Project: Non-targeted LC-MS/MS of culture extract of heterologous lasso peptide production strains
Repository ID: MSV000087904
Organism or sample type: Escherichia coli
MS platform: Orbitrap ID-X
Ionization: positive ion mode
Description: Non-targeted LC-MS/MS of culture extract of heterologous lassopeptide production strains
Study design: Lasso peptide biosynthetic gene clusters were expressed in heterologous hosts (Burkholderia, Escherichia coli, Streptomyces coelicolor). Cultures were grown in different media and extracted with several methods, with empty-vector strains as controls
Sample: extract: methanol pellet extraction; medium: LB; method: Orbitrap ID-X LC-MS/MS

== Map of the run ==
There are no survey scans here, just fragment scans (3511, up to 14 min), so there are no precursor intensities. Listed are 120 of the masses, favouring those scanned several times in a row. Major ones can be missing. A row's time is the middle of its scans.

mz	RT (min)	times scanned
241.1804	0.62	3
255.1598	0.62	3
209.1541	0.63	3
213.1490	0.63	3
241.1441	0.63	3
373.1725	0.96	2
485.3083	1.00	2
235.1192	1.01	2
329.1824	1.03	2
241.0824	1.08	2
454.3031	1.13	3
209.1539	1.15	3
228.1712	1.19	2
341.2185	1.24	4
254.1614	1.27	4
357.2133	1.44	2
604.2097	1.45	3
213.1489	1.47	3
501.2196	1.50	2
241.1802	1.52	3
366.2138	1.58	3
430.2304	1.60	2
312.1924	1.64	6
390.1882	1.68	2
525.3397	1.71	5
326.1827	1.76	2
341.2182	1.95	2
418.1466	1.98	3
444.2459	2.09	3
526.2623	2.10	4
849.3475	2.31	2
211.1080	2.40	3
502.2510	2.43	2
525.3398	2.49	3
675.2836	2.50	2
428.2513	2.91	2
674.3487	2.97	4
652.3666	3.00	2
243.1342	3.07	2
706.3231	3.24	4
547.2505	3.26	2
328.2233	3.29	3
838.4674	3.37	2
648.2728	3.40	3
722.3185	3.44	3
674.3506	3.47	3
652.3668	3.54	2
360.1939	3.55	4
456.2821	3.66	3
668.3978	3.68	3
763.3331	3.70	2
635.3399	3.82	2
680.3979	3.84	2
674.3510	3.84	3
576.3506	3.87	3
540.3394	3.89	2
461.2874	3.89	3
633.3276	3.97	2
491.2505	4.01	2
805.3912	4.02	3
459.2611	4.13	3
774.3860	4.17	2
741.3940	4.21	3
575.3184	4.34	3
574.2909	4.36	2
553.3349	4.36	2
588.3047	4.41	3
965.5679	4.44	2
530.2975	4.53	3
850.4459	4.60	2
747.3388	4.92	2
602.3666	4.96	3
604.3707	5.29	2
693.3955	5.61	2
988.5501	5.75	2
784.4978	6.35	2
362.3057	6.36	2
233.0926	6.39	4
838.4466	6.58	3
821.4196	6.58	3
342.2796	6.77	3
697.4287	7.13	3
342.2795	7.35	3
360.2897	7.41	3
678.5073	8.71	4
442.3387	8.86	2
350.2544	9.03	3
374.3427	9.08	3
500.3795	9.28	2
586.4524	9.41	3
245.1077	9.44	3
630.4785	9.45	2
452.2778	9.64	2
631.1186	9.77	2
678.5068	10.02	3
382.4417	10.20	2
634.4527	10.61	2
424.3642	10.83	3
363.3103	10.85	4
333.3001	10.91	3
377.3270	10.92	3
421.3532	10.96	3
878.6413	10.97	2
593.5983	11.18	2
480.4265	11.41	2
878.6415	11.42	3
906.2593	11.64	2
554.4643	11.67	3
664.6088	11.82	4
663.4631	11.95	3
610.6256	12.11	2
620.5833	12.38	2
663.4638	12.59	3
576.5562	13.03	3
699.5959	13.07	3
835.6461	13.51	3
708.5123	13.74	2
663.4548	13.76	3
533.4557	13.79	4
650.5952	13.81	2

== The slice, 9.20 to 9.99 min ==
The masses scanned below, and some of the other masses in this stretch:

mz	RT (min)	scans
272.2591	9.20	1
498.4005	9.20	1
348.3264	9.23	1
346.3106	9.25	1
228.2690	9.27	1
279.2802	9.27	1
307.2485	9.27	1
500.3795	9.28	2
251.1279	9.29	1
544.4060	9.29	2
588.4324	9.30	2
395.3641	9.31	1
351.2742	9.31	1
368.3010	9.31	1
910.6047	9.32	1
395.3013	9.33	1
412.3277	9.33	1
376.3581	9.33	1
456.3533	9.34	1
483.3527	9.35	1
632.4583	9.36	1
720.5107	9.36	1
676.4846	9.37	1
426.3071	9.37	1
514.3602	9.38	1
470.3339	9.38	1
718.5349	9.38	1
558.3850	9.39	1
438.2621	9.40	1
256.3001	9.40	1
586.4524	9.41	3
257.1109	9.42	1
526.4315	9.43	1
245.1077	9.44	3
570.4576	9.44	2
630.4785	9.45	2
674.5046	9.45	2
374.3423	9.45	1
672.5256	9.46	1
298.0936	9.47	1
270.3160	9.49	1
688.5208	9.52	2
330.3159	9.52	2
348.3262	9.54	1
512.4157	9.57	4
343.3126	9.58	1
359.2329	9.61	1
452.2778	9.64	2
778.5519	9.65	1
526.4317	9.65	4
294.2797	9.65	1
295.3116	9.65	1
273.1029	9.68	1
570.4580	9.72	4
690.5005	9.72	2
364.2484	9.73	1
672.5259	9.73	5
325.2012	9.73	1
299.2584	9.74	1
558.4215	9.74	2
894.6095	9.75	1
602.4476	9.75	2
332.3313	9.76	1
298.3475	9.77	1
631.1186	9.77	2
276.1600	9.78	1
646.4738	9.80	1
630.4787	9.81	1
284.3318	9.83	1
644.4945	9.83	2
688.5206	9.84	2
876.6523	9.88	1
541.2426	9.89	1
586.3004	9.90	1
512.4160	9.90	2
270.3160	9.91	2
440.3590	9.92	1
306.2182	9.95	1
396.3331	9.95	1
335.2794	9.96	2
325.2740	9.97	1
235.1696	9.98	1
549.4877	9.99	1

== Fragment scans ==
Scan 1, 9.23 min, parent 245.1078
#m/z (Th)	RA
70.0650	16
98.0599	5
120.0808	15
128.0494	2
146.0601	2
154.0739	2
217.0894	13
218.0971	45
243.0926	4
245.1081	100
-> Likely formula C17H12N2 ([M+H]+, ion C17H13N2+).
Peaks: 245.1081 C17H13N2+ precursor; 218.0971 C16H12N+ (HCN lost); 217.0894 C16H11N+•; 128.0494 C9H6N+

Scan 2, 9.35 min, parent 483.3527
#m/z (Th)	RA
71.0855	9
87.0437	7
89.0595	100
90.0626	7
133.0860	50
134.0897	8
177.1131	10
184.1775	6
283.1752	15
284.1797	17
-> Likely formula C24H50O9 ([M+H]+, ion C24H51O9+). Class: Organooxygen compounds.
Peaks: 283.1752 C12H27O7+; 133.0860 C6H13O3+; 89.0595 C4H9O2+; 87.0437 C4H7O2+; 71.0855 C5H11+

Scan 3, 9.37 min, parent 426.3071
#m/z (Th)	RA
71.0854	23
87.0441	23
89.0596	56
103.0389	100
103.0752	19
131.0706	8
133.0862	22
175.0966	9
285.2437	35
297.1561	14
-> Likely formula C20H40O8 ([M+NH4]+, ion C20H44NO8+). Class: Carboxylic acids and derivatives.
Peaks: 175.0966 C8H15O4+; 133.0862 C6H13O3+; 131.0706 C6H11O3+; 103.0752 C5H11O2+; 103.0389 C4H7O3+; 89.0596 C4H9O2+; 87.0441 C4H7O2+; 71.0854 C5H11+

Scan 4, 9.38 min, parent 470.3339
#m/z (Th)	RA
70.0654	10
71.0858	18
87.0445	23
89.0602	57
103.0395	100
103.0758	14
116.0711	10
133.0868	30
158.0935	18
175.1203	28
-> Ion formula C22H48NO9+; adduct and structure open. Class: Carboxylic acids and derivatives.
Peaks: 133.0868 C6H13O3+; 103.0758 C5H11O2+; 103.0395 C4H7O3+; 89.0602 C4H9O2+; 87.0445 C4H7O2+; 71.0858 C5H11+

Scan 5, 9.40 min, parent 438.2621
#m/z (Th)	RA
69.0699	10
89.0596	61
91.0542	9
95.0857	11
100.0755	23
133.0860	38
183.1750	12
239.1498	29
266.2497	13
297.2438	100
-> Lipid: LPE 15:1 (C20H40NO7P, [M+H]+). The chain is known only by its carbons and double bonds.
Peaks: 183.1750 C12H23O+; 133.0860 C6H13O3+; 100.0755 C5H10NO+; 95.0857 C7H11+; 91.0542 C7H7+; 89.0596 C4H9O2+; 69.0699 C5H9+

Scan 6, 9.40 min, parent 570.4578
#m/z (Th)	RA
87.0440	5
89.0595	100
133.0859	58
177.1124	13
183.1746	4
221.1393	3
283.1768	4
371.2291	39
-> Likely formula C29H60O9 ([M+NH4]+, ion C29H64NO9+). Class: Organooxygen compounds.
Chance of each structure for C29H60O9 [M+NH4]+: 0.26 CCCCCCCCCCCC(C)OCCOCCOCCOCCOCCOCCOCCOCCO; 0.14 CCCCCCCCCCCCCOCCOCCOCCOCCOCCOCCOCCOCCO; 0.04 CCCCCCCCCCC(CC)OCCOCCOCCOCCOCCOCCOCCOCCO (in silico); 0.03 CCCCCCC(CCCCCC)OCCOCCOCCOCCOCCOCCOCCOCCO (in silico); 0.53 not listed
Peaks: 183.1746 C12H23O+; 177.1124 C8H17O4+; 133.0859 C6H13O3+; 89.0595 C4H9O2+; 87.0440 C4H7O2+

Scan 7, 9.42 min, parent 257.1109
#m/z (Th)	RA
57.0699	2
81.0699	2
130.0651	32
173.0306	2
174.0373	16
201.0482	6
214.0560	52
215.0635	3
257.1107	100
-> Likely formula C15H16N2S ([M+H]+, ion C15H17N2S+). Class: Indoles and derivatives.
Chance of each structure for C15H16N2S [M+H]+: 0.10 CC(C)Cc1nc(-c2c[nH]c3ccccc23)cs1 (in silico); 0.03 CC(C)Cc1ncc(-c2c[nH]c3ccccc23)s1 (in silico); 0.87 not listed
Peaks: 257.1107 C15H17N2S+ precursor; 215.0635 C12H11N2S+ (C3H6 lost); 214.0560 C12H10N2S+•; 201.0482 C11H9N2S+ (C4H8 lost); 174.0373 C10H8NS+ (C5H9N lost); 130.0651 C9H8N+; 81.0699 C6H9+

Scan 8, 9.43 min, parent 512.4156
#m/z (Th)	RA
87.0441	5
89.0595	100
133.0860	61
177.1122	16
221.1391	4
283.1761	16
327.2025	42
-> Likely formula C26H54O8 ([M+NH4]+, ion C26H58NO8+). Class: Organooxygen compounds.
Peaks: 327.2025 C14H31O8+; 283.1761 C12H27O7+; 177.1122 C8H17O4+; 133.0860 C6H13O3+; 89.0595 C4H9O2+; 87.0441 C4H7O2+

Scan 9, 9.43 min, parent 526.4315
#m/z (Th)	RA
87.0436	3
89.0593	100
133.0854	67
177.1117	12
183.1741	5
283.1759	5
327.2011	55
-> Likely formula C27H56O8 ([M+NH4]+, ion C27H60NO8+). Class: Organooxygen compounds.
Chance of each structure for C27H56O8 [M+NH4]+: 0.19 CCCCCCCCCCCCCOCCOCCOCCOCCOCCOCCOCCO; 0.10 CCCCCCCCCCCC(C)OCCOCCOCCOCCOCCOCCOCCO (in silico); 0.71 not listed
Peaks: 327.2011 C14H31O8+; 283.1759 C12H27O7+; 183.1741 C12H23O+

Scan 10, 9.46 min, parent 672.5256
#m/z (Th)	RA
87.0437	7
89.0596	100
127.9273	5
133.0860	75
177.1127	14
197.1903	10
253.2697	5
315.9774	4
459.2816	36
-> Likely formula C34H70O11 ([M+NH4]+, ion C34H74NO11+). Class: Organooxygen compounds.
Chance of each structure for C34H70O11 [M+NH4]+: 0.28 CCCCCCCCCCCCCCOCCOCCOCCOCCOCCOCCOCCOCCOCCOCCO; 0.05 CCCCCCCCCCCCC(C)OCCOCCOCCOCCOCCOCCOCCOCCOCCOCCO (in silico); 0.67 not listed
Peaks: 459.2816 C20H43O11+; 197.1903 C13H25O+; 177.1127 C8H17O4+; 133.0860 C6H13O3+; 89.0596 C4H9O2+; 87.0437 C4H7O2+

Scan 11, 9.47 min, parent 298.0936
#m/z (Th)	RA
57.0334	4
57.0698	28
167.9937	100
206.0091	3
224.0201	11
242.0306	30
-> Likely formula C14H19NO2S2 ([M+H]+, ion C14H20NO2S2+). Class: Benzothiazoles.
Chance of each structure for C14H19NO2S2 [M+H]+: 0.16 CC(C)(C)OCC(O)CSc1nc2ccccc2s1 (in silico); 0.84 not listed
Peaks: 242.0306 C10H12NO2S2+ (C4H8 lost); 224.0201 C10H10NOS2+ (C4H10O lost); 167.9937 C7H6NS2+; 57.0698 C4H9+

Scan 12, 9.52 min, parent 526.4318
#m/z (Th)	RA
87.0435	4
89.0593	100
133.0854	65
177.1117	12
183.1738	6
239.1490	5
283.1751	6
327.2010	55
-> Likely formula C27H56O8 ([M+NH4]+, ion C27H60NO8+). Class: Organooxygen compounds.
Chance of each structure for C27H56O8 [M+NH4]+: 0.19 CCCCCCCCCCCCCOCCOCCOCCOCCOCCOCCOCCO; 0.10 CCCCCCCCCCCC(C)OCCOCCOCCOCCOCCOCCOCCO (in silico); 0.71 not listed
Peaks: 327.2010 C14H31O8+; 283.1751 C12H27O7+; 239.1490 C10H23O6+; 183.1738 C12H23O+; 87.0435 C4H7O2+

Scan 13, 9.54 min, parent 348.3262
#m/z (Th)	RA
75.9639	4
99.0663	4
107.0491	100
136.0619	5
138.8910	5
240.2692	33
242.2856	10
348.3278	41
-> Ion formula C23H42NO+; adduct and structure open.
Chance of each structure for C23H42NO [M]+: 0.08 CCCCCCCCCCCCCC[N+](C)(C)Cc1cccc(O)c1 (in silico); 0.04 CCCCCCCCCCCCCC[N+](C)(C)C(O)c1ccccc1 (in silico); 0.88 not listed
Peaks: 348.3278 C23H42NO+ precursor; 240.2692 C16H34N+; 107.0491 C7H7O+

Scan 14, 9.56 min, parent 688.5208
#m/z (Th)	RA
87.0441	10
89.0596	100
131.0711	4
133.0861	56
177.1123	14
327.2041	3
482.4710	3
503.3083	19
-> Likely formula C34H70O12 ([M+NH4]+, ion C34H74NO12+). Class: Organooxygen compounds.
Chance of each structure for C34H70O12 [M+NH4]+: 0.36 CCCCCCCCCCCCOCCOCCOCCOCCOCCOCCOCCOCCOCCOCCOCCO; 0.04 CCCCCCCCCCC(C)OCCOCCOCCOCCOCCOCCOCCOCCOCCOCCOCCO (in silico); 0.60 not listed
Peaks: 177.1123 C8H17O4+; 133.0861 C6H13O3+; 89.0596 C4H9O2+; 87.0441 C4H7O2+

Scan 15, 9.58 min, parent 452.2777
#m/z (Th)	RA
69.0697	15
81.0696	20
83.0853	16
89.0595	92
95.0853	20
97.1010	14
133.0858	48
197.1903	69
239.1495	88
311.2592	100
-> Level 3: LPE 16:1 | C21H42NO7P | [M+H]+. Double-bond position and branching are not determined.
Peaks: 311.2592 C19H35O3+; 197.1903 C13H25O+; 133.0858 C6H13O3+; 97.1010 C7H13+; 95.0853 C7H11+; 89.0595 C4H9O2+; 83.0853 C6H11+; 81.0696 C6H9+; 69.0697 C5H9+

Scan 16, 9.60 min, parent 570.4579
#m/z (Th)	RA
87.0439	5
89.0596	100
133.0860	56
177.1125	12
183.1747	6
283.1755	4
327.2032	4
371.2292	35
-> Likely formula C29H60O9 ([M+NH4]+, ion C29H64NO9+). Class: Organooxygen compounds.
Chance of each structure for C29H60O9 [M+NH4]+: 0.26 CCCCCCCCCCCC(C)OCCOCCOCCOCCOCCOCCOCCOCCO; 0.14 CCCCCCCCCCCCCOCCOCCOCCOCCOCCOCCOCCOCCO; 0.04 CCCCCCCCCCC(CC)OCCOCCOCCOCCOCCOCCOCCOCCO (in silico); 0.03 CCCCCCC(CCCCCC)OCCOCCOCCOCCOCCOCCOCCOCCO (in silico); 0.53 not listed
Peaks: 283.1755 C12H27O7+; 183.1747 C12H23O+; 177.1125 C8H17O4+; 133.0860 C6H13O3+; 89.0596 C4H9O2+; 87.0439 C4H7O2+

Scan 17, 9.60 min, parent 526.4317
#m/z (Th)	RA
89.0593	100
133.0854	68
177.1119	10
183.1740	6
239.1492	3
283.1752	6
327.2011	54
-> Likely formula C27H56O8 ([M+NH4]+, ion C27H60NO8+). Class: Organooxygen compounds.
Chance of each structure for C27H56O8 [M+NH4]+: 0.19 CCCCCCCCCCCCCOCCOCCOCCOCCOCCOCCOCCO; 0.10 CCCCCCCCCCCC(C)OCCOCCOCCOCCOCCOCCOCCO (in silico); 0.71 not listed
Peaks: 327.2011 C14H31O8+; 283.1752 C12H27O7+; 183.1740 C12H23O+

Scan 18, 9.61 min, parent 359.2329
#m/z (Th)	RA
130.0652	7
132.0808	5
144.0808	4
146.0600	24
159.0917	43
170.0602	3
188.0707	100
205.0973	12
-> [M+H]+ of C10:0 N-Acyl Tryptophan (C21H30N2O3); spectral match. CCCCCCCCCC(=O)NC(Cc1c[nH]c2ccccc12)C(=O)O Stereochemistry is not determined.
Peaks: 205.0973 C11H13N2O2+ (piece *NC(Cc1c[nH]c2ccccc12)C(=O)O); 188.0707 C11H10NO2+ (piece *C(Cc1c[nH]c2ccccc12)C(=O)O); 170.0602 C11H8NO+; 159.0917 C10H11N2+ tryptophan immonium; 146.0600 C9H8NO+; 144.0808 C10H10N+; 132.0808 C9H10N+ (piece *Cc1c[nH]c2ccccc12); 130.0652 C9H8N+ indolylmethyl (quinolinium)

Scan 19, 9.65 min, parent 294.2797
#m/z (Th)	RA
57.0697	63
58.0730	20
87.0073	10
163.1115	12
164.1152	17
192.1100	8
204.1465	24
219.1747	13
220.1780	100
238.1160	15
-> Tentative composition C19H36NO+. This ion alone may not settle the call. Much of the strong signal is not assigned to this ion.

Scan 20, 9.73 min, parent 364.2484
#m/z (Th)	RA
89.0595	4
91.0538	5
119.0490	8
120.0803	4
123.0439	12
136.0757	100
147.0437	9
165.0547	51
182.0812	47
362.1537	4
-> Putatively N-Dodecanoyl-L-Tyrosine (C21H33NO4, [M+H]+): CCCCCCCCCCCC(=O)NC(Cc1ccc(O)cc1)C(=O)O Branching and double-bond position are not determined by this spectrum. Belongs to Organic acids and derivatives / Carboxylic acids and derivatives.
Peaks: 182.0812 C9H12NO3+; 165.0547 C9H9O3+; 147.0437 C9H7O2+; 136.0757 C8H10NO+; 123.0439 C7H7O2+; 119.0490 C8H7O+; 91.0538 C7H7+

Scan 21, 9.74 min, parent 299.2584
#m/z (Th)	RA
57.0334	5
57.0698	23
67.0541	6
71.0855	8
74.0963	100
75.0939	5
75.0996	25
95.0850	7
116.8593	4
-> Ion formula C18H35O3+; adduct and structure open. This scan alone may not settle the call. Much of the strong signal is not assigned to this ion.

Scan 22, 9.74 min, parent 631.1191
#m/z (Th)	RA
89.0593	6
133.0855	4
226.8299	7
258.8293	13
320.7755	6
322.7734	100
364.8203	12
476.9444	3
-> Reads as inorganic or metal-containing ion.

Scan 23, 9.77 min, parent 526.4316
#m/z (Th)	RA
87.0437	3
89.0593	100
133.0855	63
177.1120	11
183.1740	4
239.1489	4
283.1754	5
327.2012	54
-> Likely formula C27H56O8 ([M+NH4]+, ion C27H60NO8+). Class: Organooxygen compounds.
Chance of each structure for C27H56O8 [M+NH4]+: 0.19 CCCCCCCCCCCCCOCCOCCOCCOCCOCCOCCOCCO; 0.10 CCCCCCCCCCCC(C)OCCOCCOCCOCCOCCOCCOCCO (in silico); 0.71 not listed
Peaks: 327.2012 C14H31O8+; 283.1754 C12H27O7+; 239.1489 C10H23O6+

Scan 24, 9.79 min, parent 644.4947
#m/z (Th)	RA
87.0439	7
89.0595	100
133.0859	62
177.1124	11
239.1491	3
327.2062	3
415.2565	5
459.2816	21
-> Likely formula C32H66O11 ([M+NH4]+, ion C32H70NO11+). Class: Organooxygen compounds.
Chance of each structure for C32H66O11 [M+NH4]+: 0.37 CCCCCCCCCCCCOCCOCCOCCOCCOCCOCCOCCOCCOCCOCCO; 0.06 CC(C)CC(C)CC(CC(C)C)OCCOCCOCCOCCOCCOCCOCCOCCOCCOCCO; 0.04 CCCCCCCCCCC(C)OCCOCCOCCOCCOCCOCCOCCOCCOCCOCCO (in silico); 0.53 not listed
Peaks: 459.2816 C20H43O11+; 177.1124 C8H17O4+; 133.0859 C6H13O3+; 89.0595 C4H9O2+; 87.0439 C4H7O2+

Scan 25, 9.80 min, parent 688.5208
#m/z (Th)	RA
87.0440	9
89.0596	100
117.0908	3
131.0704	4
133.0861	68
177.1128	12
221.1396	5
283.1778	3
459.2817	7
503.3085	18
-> Likely formula C34H70O12 ([M+NH4]+, ion C34H74NO12+). Class: Organooxygen compounds.
Chance of each structure for C34H70O12 [M+NH4]+: 0.36 CCCCCCCCCCCCOCCOCCOCCOCCOCCOCCOCCOCCOCCOCCOCCO; 0.04 CCCCCCCCCCC(C)OCCOCCOCCOCCOCCOCCOCCOCCOCCOCCOCCO (in silico); 0.60 not listed
Peaks: 459.2817 C20H43O11+; 177.1128 C8H17O4+; 133.0861 C6H13O3+; 131.0704 C6H11O3+; 89.0596 C4H9O2+; 87.0440 C4H7O2+

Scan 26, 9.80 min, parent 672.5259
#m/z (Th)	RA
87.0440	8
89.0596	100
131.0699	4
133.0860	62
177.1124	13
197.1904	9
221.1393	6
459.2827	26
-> Likely formula C34H70O11 ([M+NH4]+, ion C34H74NO11+). Class: Organooxygen compounds.
Chance of each structure for C34H70O11 [M+NH4]+: 0.28 CCCCCCCCCCCCCCOCCOCCOCCOCCOCCOCCOCCOCCOCCOCCO; 0.05 CCCCCCCCCCCCC(C)OCCOCCOCCOCCOCCOCCOCCOCCOCCOCCO (in silico); 0.67 not listed
Peaks: 197.1904 C13H25O+; 177.1124 C8H17O4+; 133.0860 C6H13O3+; 89.0596 C4H9O2+; 87.0440 C4H7O2+

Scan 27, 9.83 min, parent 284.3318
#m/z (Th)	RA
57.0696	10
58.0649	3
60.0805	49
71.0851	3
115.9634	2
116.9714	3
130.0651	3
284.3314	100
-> Ion formula C19H42N+; adduct and structure open. Class: Organonitrogen compounds.
Peaks: 284.3314 C19H42N+ precursor; 71.0851 C5H11+; 60.0805 C3H10N+; 58.0649 C3H8N+; 57.0696 C4H9+

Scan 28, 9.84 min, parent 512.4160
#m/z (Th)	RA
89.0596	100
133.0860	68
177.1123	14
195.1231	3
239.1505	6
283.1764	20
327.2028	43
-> Likely formula C26H54O8 ([M+NH4]+, ion C26H58NO8+). Class: Organooxygen compounds.
Peaks: 177.1123 C8H17O4+; 133.0860 C6H13O3+; 89.0596 C4H9O2+

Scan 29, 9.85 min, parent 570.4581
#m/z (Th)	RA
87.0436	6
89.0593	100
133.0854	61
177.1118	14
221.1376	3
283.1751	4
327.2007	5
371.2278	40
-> Likely formula C29H60O9 ([M+NH4]+, ion C29H64NO9+). Class: Organooxygen compounds.
Chance of each structure for C29H60O9 [M+NH4]+: 0.26 CCCCCCCCCCCC(C)OCCOCCOCCOCCOCCOCCOCCOCCO; 0.14 CCCCCCCCCCCCCOCCOCCOCCOCCOCCOCCOCCOCCO; 0.04 CCCCCCCCCCC(CC)OCCOCCOCCOCCOCCOCCOCCOCCO (in silico); 0.03 CCCCCCC(CCCCCC)OCCOCCOCCOCCOCCOCCOCCOCCO (in silico); 0.53 not listed
Peaks: 371.2278 C16H35O9+; 327.2007 C14H31O8+; 283.1751 C12H27O7+; 177.1118 C8H17O4+; 133.0854 C6H13O3+; 89.0593 C4H9O2+; 87.0436 C4H7O2+

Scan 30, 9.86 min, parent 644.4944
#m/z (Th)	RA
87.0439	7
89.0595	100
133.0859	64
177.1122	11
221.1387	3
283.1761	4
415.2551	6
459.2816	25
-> Likely formula C32H66O11 ([M+NH4]+, ion C32H70NO11+). Class: Organooxygen compounds.
Chance of each structure for C32H66O11 [M+NH4]+: 0.37 CCCCCCCCCCCCOCCOCCOCCOCCOCCOCCOCCOCCOCCOCCO; 0.06 CC(C)CC(C)CC(CC(C)C)OCCOCCOCCOCCOCCOCCOCCOCCOCCOCCO; 0.04 CCCCCCCCCCC(C)OCCOCCOCCOCCOCCOCCOCCOCCOCCOCCO (in silico); 0.53 not listed
Peaks: 459.2816 C20H43O11+; 415.2551 C18H39O10+; 177.1122 C8H17O4+; 133.0859 C6H13O3+; 89.0595 C4H9O2+; 87.0439 C4H7O2+

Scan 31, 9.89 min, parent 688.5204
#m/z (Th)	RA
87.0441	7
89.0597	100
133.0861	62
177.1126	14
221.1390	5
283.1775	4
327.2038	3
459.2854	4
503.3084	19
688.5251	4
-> Likely formula C34H70O12 ([M+NH4]+, ion C34H74NO12+). Class: Organooxygen compounds.
Chance of each structure for C34H70O12 [M+NH4]+: 0.36 CCCCCCCCCCCCOCCOCCOCCOCCOCCOCCOCCOCCOCCOCCOCCO; 0.04 CCCCCCCCCCC(C)OCCOCCOCCOCCOCCOCCOCCOCCOCCOCCOCCO (in silico); 0.60 not listed
Peaks: 688.5251 C34H74NO12+ precursor; 221.1390 C10H21O5+; 177.1126 C8H17O4+; 133.0861 C6H13O3+; 89.0597 C4H9O2+; 87.0441 C4H7O2+

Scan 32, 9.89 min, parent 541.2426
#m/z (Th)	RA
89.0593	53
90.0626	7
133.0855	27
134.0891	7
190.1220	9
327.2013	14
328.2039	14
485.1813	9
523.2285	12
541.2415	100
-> Tentative formulas, best first: C30H37O9+ 0.86. Under C30H37O9+: assigned ions: 485.1813 C26H29O9+, 133.0855 C6H13O3+, 89.0593 C4H9O2+.

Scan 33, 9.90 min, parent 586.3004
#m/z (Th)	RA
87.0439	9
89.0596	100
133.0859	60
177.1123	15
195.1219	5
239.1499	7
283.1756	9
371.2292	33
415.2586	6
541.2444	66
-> By mass alone: 133.0859 C6H13O3+, 89.0596 C4H9O2+, 87.0439 C4H7O2+. Tentative formulas, best first: C32H44NO9+ 0.14.

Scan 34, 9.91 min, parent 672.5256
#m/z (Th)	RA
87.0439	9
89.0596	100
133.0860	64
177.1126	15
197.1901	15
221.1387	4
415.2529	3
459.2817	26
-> Likely formula C34H70O11 ([M+NH4]+, ion C34H74NO11+). Class: Organooxygen compounds.
Chance of each structure for C34H70O11 [M+NH4]+: 0.28 CCCCCCCCCCCCCCOCCOCCOCCOCCOCCOCCOCCOCCOCCOCCO; 0.05 CCCCCCCCCCCCC(C)OCCOCCOCCOCCOCCOCCOCCOCCOCCOCCO (in silico); 0.67 not listed
Peaks: 459.2817 C20H43O11+; 197.1901 C13H25O+; 177.1126 C8H17O4+; 133.0860 C6H13O3+; 89.0596 C4H9O2+; 87.0439 C4H7O2+

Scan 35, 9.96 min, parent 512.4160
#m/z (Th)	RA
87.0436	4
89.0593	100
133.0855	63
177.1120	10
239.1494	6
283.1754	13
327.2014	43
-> Likely formula C26H54O8 ([M+NH4]+, ion C26H58NO8+). Class: Organooxygen compounds.
Peaks: 327.2014 C14H31O8+; 283.1754 C12H27O7+; 239.1494 C10H23O6+; 177.1120 C8H17O4+; 133.0855 C6H13O3+; 89.0593 C4H9O2+; 87.0436 C4H7O2+

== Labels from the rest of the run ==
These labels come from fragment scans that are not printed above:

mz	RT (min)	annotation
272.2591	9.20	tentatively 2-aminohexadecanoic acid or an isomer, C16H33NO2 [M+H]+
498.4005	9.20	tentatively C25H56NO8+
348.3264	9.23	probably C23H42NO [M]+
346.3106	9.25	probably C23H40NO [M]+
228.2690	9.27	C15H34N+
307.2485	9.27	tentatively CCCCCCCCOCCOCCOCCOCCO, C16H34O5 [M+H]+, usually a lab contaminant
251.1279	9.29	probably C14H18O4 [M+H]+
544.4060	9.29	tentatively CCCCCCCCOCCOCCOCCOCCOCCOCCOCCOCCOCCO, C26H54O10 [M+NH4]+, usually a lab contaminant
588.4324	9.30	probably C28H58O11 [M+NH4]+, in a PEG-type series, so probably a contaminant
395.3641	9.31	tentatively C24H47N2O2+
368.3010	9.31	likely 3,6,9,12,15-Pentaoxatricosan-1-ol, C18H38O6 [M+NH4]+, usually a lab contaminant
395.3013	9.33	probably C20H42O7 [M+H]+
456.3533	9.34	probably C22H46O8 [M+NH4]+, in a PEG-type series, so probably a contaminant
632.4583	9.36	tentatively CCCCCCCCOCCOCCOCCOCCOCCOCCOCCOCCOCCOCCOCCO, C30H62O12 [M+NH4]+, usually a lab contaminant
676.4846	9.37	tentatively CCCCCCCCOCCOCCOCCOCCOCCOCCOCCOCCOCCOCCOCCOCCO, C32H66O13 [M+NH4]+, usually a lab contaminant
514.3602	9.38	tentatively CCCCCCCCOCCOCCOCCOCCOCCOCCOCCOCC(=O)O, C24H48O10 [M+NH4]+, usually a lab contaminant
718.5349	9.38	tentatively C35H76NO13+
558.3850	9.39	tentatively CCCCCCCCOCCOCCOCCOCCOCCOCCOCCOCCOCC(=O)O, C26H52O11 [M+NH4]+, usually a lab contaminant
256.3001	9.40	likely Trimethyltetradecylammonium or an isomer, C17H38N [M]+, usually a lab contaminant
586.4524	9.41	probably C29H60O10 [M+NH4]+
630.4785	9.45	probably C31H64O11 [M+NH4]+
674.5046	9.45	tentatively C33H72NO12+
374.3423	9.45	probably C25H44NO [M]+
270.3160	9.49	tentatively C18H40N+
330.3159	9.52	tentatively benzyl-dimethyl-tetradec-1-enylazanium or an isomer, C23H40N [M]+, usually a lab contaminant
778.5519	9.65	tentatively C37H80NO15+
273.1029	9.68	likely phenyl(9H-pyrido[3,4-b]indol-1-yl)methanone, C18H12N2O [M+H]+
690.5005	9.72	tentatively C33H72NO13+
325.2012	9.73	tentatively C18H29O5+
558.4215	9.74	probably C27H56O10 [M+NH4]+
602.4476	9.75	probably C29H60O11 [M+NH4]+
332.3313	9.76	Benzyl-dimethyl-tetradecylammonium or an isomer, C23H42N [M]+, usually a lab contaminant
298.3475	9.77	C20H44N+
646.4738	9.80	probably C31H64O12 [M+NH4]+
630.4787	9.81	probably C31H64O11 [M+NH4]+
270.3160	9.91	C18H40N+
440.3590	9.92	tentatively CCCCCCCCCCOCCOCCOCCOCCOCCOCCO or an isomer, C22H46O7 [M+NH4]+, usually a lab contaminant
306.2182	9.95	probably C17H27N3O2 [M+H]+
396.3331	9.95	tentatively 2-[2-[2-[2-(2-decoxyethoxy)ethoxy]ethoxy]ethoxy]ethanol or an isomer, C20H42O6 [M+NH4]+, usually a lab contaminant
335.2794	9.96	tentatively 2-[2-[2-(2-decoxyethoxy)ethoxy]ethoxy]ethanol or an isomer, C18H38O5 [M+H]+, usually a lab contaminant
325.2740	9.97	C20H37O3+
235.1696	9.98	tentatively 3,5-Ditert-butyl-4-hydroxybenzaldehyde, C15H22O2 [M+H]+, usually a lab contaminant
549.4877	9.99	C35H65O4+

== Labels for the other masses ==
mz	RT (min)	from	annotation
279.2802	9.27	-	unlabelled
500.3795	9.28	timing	probably [M+NH4]+ of the molecule that gives 483.3527 (C24H50O9)
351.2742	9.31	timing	probably [M+H]+ of the molecule that gives 368.3010 (likely 3,6,9,12,15-Pentaoxatricosan-1-ol), usually a lab contaminant
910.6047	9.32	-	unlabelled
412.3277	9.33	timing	probably [M+NH4]+ of the molecule that gives 395.3013 (C20H42O7)
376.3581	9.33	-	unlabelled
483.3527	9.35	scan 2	probably C24H50O9 [M+H]+
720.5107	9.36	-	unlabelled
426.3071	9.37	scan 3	probably C20H40O8 [M+NH4]+
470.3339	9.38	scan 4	C22H48NO9+
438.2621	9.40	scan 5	LPE 15:1, C20H40NO7P [M+H]+
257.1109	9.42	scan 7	probably C15H16N2S [M+H]+
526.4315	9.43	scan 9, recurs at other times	probably C27H56O8 [M+NH4]+ (perhaps background, or a peak's tail)
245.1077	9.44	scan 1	probably C17H12N2 [M+H]+
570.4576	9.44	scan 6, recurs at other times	probably C29H60O9 [M+NH4]+ (perhaps background, or a peak's tail)
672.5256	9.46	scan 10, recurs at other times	probably C34H70O11 [M+NH4]+ (perhaps background, or a peak's tail)
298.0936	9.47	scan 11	probably C14H19NO2S2 [M+H]+
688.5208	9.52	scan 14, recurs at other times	probably C34H70O12 [M+NH4]+ (perhaps background, or a peak's tail)
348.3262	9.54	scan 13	C23H42NO+
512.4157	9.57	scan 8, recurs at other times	probably C26H54O8 [M+NH4]+ (perhaps background, or a peak's tail)
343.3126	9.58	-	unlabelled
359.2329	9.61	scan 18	putatively C10:0 N-Acyl Tryptophan, C21H30N2O3 [M+H]+
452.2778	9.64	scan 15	LPE 16:1, C21H42NO7P [M+H]+
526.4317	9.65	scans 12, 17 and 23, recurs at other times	probably C27H56O8 [M+NH4]+ (perhaps background, or a peak's tail)
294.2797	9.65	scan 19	tentatively C19H36NO+ (the spectrum may be mixed)
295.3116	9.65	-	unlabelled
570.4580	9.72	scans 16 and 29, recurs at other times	probably C29H60O9 [M+NH4]+ (perhaps background, or a peak's tail)
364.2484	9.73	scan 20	putatively N-Dodecanoyl-L-Tyrosine or an isomer, C21H33NO4 [M+H]+
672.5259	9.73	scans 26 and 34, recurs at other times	probably C34H70O11 [M+NH4]+ (perhaps background, or a peak's tail)
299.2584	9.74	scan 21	probably C18H35O3+ (the spectrum may be mixed)
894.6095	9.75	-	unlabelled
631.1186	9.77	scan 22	probably an inorganic or metal-containing ion
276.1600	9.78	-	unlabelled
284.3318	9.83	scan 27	C19H42N+
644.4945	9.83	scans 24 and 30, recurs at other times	probably C32H66O11 [M+NH4]+ (perhaps background, or a peak's tail)
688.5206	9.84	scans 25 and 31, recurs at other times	probably C34H70O12 [M+NH4]+ (perhaps background, or a peak's tail)
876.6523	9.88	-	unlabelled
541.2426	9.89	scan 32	unlabelled
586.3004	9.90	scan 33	unlabelled
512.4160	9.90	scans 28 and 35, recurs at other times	probably C26H54O8 [M+NH4]+ (perhaps background, or a peak's tail)

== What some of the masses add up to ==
- At 9.31 min, 2 masses probably come from one molecule, likely 3,6,9,12,15-Pentaoxatricosan-1-ol (C18H38O6), usually a lab contaminant: 368.3010 [M+NH4]+ and 351.2742 [M+H]+.
- At 9.33 min, 2 masses probably come from one molecule, C20H42O7: 395.3013 [M+H]+ and 412.3277 [M+NH4]+.
- At 9.35 min, 2 masses probably come from one molecule, C24H50O9: 483.3527 [M+H]+ and 500.3795 [M+NH4]+.